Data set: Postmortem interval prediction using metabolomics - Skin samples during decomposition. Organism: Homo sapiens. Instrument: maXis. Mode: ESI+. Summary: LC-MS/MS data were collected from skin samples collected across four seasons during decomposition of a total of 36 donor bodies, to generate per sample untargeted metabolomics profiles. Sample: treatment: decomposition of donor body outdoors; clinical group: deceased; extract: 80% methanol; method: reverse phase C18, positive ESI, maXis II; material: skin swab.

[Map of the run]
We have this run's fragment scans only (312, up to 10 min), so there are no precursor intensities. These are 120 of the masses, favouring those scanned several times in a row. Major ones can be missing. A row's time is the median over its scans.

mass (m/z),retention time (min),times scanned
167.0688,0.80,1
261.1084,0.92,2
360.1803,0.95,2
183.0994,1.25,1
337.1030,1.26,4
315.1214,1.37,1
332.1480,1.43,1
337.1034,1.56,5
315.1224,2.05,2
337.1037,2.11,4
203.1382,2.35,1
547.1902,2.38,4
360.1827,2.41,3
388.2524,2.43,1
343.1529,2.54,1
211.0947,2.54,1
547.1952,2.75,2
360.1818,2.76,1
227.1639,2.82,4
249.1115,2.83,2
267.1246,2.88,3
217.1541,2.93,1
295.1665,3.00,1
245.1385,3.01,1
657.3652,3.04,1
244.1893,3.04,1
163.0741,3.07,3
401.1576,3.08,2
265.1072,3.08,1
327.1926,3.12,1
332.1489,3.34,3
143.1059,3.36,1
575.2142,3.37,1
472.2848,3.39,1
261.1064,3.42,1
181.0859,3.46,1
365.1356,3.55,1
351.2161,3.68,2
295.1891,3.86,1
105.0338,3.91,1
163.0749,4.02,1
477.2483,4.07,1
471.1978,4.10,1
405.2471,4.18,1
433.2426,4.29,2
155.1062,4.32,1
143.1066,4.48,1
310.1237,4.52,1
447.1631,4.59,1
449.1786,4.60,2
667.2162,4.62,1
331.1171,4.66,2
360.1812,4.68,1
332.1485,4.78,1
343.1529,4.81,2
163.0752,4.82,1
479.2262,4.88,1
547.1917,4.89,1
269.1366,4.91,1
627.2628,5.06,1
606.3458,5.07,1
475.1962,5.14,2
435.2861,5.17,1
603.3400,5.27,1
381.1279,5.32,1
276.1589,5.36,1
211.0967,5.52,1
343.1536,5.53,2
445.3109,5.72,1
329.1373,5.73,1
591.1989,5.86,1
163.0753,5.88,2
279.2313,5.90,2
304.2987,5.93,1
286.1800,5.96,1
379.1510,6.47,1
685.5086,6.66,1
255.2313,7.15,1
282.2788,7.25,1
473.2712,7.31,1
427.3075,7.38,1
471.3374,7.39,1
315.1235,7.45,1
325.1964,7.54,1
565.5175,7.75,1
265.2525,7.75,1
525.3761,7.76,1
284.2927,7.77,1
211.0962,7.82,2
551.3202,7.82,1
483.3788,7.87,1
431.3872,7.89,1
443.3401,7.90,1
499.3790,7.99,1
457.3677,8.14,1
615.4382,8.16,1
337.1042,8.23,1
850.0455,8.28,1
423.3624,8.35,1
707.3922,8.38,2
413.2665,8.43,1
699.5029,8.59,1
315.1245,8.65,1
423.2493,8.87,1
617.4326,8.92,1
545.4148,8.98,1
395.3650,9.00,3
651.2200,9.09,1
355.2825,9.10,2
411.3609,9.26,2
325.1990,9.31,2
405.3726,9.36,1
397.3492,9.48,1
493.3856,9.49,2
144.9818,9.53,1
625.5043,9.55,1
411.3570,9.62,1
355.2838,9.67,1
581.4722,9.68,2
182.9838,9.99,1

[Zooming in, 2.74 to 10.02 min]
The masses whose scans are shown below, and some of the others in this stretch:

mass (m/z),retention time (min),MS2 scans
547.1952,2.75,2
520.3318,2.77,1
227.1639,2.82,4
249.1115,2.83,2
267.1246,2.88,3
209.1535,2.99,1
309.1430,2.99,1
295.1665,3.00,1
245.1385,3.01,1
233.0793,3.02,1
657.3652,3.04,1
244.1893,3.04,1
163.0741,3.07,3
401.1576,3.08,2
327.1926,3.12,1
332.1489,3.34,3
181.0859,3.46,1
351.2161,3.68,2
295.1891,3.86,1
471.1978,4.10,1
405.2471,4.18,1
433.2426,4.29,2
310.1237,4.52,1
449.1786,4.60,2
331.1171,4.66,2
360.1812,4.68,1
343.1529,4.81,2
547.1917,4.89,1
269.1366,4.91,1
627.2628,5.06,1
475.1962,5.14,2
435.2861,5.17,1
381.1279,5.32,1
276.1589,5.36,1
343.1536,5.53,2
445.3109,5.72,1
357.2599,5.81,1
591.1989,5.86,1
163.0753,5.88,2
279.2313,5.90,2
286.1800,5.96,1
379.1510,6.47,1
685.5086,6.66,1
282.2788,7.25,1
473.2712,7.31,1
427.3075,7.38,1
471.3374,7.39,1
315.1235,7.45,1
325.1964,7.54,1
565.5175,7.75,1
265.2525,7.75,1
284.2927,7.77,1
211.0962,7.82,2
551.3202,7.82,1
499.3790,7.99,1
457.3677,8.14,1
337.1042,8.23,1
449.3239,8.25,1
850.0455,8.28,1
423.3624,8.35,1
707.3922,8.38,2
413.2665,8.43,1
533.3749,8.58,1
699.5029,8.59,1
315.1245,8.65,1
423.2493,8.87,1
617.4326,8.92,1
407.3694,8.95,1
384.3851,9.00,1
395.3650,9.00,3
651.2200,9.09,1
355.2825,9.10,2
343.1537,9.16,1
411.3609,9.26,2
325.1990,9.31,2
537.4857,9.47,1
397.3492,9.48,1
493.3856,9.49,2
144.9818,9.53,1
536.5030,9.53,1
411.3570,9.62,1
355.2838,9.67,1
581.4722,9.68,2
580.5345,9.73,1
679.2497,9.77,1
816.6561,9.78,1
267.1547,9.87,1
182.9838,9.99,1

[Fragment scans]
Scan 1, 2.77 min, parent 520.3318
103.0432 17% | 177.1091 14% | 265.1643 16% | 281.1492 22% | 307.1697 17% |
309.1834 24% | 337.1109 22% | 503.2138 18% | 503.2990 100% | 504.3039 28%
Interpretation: No annotation.

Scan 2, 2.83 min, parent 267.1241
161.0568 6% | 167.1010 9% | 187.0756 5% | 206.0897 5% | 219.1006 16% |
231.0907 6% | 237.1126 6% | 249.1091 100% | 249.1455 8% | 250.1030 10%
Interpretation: Tentative composition C15H15N4O+. This scan alone may not settle the call. Much of the strong signal is not assigned to this ion.

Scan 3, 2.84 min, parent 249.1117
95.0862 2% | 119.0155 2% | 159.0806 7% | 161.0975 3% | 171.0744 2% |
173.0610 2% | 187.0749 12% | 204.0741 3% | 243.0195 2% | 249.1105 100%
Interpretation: Tentative composition C14H17O4+.

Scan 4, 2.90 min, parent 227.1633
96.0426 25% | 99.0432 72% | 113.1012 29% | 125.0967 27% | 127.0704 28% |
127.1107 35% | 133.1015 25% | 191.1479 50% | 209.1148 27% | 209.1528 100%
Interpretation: Precursor loses H2O to 209.1528.

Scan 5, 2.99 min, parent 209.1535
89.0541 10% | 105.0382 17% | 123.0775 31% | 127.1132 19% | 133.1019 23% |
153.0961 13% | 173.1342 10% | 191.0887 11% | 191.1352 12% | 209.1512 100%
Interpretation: Composition C13H21O2+; not identified further. This scan alone may not settle the call.

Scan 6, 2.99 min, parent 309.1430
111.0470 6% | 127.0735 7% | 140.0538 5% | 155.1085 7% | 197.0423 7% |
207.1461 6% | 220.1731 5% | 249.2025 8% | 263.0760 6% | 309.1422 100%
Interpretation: Tentative composition C15H21N2O5+. This scan alone may not settle the call.

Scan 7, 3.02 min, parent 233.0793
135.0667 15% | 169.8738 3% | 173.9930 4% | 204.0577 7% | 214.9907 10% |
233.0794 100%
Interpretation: Composition C11H14NaO4+; not identified further. Another ion of the same compound would help confirm this.

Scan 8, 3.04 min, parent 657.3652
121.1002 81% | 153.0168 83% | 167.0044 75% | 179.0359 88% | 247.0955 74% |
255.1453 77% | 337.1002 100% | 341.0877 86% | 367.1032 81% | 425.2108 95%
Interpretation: Tentative composition C28H58NaO15+. Another ion of the same compound would help confirm this.

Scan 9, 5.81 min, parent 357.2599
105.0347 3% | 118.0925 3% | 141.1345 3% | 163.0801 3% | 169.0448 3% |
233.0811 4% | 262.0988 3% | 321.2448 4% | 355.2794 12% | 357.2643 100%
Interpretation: Tentative composition C20H37O5+. This scan alone may not settle the call.

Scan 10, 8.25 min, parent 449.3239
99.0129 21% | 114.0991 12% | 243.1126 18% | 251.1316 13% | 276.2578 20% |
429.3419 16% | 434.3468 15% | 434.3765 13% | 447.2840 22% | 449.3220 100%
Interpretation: Composition C25H46NaO5+; not identified further. Another ion of the same compound would help confirm this.

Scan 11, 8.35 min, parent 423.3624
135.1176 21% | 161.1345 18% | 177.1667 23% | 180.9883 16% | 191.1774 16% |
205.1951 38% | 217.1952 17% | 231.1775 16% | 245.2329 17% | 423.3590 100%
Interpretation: Tentative composition C30H47O+.

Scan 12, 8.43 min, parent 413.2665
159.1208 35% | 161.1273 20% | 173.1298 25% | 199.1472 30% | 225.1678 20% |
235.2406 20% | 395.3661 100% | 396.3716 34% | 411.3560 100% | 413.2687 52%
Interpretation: Tentative composition C24H38NaO4+. This scan alone may not settle the call. Much of the strong signal is not assigned to this ion.

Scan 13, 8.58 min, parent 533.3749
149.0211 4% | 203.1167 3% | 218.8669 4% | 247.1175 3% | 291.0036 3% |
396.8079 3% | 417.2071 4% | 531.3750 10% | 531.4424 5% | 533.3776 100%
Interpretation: Unassigned.

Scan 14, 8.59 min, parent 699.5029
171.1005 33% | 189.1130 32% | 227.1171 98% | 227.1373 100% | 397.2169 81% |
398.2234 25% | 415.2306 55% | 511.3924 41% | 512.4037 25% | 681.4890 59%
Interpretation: Ranked ion formulas (unconfirmed): C40H67N4O6+, score 0.19.

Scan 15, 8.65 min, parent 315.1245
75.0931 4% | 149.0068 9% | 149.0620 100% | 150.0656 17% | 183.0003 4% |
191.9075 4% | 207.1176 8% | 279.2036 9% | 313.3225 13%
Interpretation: Tentative composition C18H19O5+. This scan alone may not settle the call. Much of the strong signal is not assigned to this ion.

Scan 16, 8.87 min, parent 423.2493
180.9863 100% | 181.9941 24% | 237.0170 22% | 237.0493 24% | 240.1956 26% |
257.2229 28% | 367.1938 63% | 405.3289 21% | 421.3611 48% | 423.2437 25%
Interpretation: Tentative composition C20H40O7P+. This scan alone may not settle the call. Much of the strong signal is not assigned to this ion.

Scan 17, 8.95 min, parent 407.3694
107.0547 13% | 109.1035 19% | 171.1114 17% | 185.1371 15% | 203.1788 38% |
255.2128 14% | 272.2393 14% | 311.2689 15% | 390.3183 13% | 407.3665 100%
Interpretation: Tentative composition C30H47+. This scan alone may not settle the call. Much of the strong signal is not assigned to this ion.

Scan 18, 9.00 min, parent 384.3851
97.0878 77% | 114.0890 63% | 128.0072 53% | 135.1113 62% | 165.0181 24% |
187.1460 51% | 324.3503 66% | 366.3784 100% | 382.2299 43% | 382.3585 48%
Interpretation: Tentative composition C24H50NO2+. This scan alone may not settle the call.

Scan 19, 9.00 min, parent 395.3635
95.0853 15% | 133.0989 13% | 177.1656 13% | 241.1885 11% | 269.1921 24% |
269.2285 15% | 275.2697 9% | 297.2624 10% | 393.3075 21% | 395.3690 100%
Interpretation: No annotation.

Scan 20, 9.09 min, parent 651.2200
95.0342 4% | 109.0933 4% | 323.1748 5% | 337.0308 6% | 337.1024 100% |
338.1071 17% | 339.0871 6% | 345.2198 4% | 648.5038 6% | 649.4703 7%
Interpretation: Composition C36H36NaO10+; not identified further. This scan alone may not settle the call. Confidence 0.95.
Peak formulas, by exact mass:
95.0342 = C2H7O4+

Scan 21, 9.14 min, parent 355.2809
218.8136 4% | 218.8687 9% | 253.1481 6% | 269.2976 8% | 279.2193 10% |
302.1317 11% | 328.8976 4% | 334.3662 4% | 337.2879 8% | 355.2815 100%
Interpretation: Tentative composition C21H39O4+. This scan alone may not settle the call.

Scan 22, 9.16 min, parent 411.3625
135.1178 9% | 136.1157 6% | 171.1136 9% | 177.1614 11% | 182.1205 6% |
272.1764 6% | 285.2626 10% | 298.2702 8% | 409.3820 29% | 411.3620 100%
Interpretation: Tentative composition C29H47O+. This scan alone may not settle the call.

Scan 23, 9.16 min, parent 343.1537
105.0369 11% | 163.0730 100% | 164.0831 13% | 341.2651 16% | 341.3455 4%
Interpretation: Composition C20H23O5+; not identified further. This scan alone may not settle the call. Much of the strong signal is not assigned to this ion.

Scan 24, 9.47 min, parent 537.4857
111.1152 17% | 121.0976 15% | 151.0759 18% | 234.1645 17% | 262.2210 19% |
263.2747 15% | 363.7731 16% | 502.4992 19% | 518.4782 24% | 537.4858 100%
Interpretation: Tentative composition C34H65O4+. Another ion of the same compound would help confirm this. Much of the strong signal is not assigned to this ion.

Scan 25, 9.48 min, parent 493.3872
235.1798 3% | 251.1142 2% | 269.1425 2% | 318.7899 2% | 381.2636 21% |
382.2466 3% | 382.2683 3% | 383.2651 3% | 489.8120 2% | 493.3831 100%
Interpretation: Likely formula C28H54O5 ([M+Na]+, ion C28H54NaO5+). This scan alone may not settle the call. Confidence 0.73.
Peak formulas, by exact mass:
493.3831 = C28H54NaO5+ precursor
381.2636 = C20H38NaO5+
Structure candidates for C28H54O5 [M+Na]+, most likely first:
2-ethylhexyl 6-[6-(2-ethylhexoxy)-6-oxohexoxy]hexanoate, CCCCC(CC)COC(=O)CCCCCOCCCCCC(=O)OCC(CC)CCCC, p=15%
something else, p=85%

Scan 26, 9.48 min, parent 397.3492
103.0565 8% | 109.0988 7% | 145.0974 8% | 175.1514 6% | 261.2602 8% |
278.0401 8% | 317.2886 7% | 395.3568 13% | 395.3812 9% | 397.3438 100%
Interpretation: Tentative composition C28H45O+. This scan alone may not settle the call.

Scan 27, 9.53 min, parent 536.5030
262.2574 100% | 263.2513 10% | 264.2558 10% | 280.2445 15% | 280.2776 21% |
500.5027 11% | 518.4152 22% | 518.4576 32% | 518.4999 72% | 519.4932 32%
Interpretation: Composition C34H66NO3+; not identified further. Much of the strong signal is not assigned to this ion.

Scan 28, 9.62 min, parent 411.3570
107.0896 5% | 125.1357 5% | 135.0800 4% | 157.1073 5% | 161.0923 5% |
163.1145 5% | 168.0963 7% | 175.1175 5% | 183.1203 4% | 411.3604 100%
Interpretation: Tentative composition C29H47O+. This scan alone may not settle the call.

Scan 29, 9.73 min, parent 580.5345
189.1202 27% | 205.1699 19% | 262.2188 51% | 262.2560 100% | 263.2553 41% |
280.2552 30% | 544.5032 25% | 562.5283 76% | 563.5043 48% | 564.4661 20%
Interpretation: Tentative composition C36H70NO4+. This scan alone may not settle the call.

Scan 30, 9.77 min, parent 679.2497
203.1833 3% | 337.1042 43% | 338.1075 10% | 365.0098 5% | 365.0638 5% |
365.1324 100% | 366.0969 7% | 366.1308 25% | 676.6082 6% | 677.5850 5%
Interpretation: No confident match or formula.

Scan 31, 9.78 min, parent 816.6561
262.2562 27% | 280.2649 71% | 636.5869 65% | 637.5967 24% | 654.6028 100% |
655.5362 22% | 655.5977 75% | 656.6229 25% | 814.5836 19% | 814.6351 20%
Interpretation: Probably HexCer 40:1;O4, C46H89NO10, as [M+H]+. Confidence 0.74.
Peak formulas, by exact mass:
656.6229 = C40H82NO5+
655.5977 = C44H79O3+
654.6028 = C40H80NO5+
637.5967 = C44H77O2+
636.5869 = C40H78NO4+
280.2649 = C18H34NO+

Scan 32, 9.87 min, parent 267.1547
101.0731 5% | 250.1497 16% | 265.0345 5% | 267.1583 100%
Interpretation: Composition C13H24NaO4+; not identified further. This scan alone may not settle the call.

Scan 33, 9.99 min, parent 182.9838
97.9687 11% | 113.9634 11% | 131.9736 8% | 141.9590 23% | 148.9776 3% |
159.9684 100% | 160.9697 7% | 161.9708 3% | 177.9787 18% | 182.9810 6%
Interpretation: Likely inorganic or metal-containing ion. Confidence 0.80.

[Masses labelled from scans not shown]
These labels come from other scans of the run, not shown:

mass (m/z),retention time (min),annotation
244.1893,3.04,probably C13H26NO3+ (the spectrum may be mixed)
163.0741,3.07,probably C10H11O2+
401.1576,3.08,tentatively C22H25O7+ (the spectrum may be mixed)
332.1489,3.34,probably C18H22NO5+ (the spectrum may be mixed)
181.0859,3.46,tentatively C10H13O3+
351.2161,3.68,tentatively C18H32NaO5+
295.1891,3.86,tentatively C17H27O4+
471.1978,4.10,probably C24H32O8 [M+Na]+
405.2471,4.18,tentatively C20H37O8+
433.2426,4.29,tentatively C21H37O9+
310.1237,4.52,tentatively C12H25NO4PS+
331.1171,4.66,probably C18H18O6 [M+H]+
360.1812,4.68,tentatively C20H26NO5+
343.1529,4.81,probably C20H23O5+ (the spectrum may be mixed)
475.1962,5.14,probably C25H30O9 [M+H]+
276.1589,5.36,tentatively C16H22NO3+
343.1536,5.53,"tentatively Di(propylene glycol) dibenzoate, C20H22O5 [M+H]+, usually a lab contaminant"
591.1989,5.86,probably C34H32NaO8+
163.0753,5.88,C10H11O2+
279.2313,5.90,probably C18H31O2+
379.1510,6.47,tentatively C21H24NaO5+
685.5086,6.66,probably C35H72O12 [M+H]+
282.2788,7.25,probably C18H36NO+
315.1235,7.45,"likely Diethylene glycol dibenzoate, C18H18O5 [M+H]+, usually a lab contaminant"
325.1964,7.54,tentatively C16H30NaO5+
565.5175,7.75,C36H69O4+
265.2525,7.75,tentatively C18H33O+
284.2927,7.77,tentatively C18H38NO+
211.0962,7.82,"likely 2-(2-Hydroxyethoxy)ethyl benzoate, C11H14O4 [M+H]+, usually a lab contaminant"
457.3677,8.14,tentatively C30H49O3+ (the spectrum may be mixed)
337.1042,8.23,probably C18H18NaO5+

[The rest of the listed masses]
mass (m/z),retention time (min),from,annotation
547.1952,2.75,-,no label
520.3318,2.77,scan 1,no label
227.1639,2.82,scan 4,no label
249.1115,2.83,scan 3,tentatively C14H17O4+
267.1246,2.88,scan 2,tentatively C15H15N4O+ (the spectrum may be mixed)
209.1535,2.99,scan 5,probably C13H21O2+
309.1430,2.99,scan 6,tentatively C15H21N2O5+
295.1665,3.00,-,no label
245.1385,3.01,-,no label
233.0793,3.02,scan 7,probably C11H14NaO4+
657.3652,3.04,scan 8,tentatively C28H58NaO15+
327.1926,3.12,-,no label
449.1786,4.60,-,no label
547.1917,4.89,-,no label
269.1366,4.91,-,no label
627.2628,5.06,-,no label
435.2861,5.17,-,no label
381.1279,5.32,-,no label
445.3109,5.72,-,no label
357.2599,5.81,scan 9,tentatively C20H37O5+
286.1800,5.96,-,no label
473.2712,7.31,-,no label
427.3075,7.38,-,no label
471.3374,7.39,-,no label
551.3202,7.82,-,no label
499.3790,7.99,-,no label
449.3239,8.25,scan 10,probably C25H46NaO5+
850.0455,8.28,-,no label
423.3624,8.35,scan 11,tentatively C30H47O+
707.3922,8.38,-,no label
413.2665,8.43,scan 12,tentatively C24H38NaO4+ (the spectrum may be mixed)
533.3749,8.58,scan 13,no label
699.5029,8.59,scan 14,no label
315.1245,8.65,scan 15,tentatively C18H19O5+ (the spectrum may be mixed)
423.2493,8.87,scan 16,tentatively C20H40O7P+ (the spectrum may be mixed)
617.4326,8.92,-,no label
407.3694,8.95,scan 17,tentatively C30H47+ (the spectrum may be mixed)
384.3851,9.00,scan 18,tentatively C24H50NO2+
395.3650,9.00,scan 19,no label
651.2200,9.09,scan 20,probably C36H36NaO10+
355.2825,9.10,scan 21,tentatively C21H39O4+
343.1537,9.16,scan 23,probably C20H23O5+ (the spectrum may be mixed)
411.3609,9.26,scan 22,tentatively C29H47O+
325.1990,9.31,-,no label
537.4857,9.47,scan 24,tentatively C34H65O4+ (the spectrum may be mixed)
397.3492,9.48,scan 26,tentatively C28H45O+
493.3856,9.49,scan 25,probably C28H54O5 [M+Na]+
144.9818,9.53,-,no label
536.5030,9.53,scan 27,probably C34H66NO3+ (the spectrum may be mixed)
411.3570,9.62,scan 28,tentatively C29H47O+
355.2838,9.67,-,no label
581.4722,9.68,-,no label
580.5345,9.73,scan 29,tentatively C36H70NO4+
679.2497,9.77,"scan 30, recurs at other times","no label (perhaps background, or a peak's tail)"
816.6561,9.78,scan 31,"likely HexCer 40:1;O4, C46H89NO10 [M+H]+"
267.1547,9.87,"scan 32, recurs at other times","probably C13H24NaO4+ (perhaps background, or a peak's tail)"
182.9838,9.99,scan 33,probably an inorganic or metal-containing ion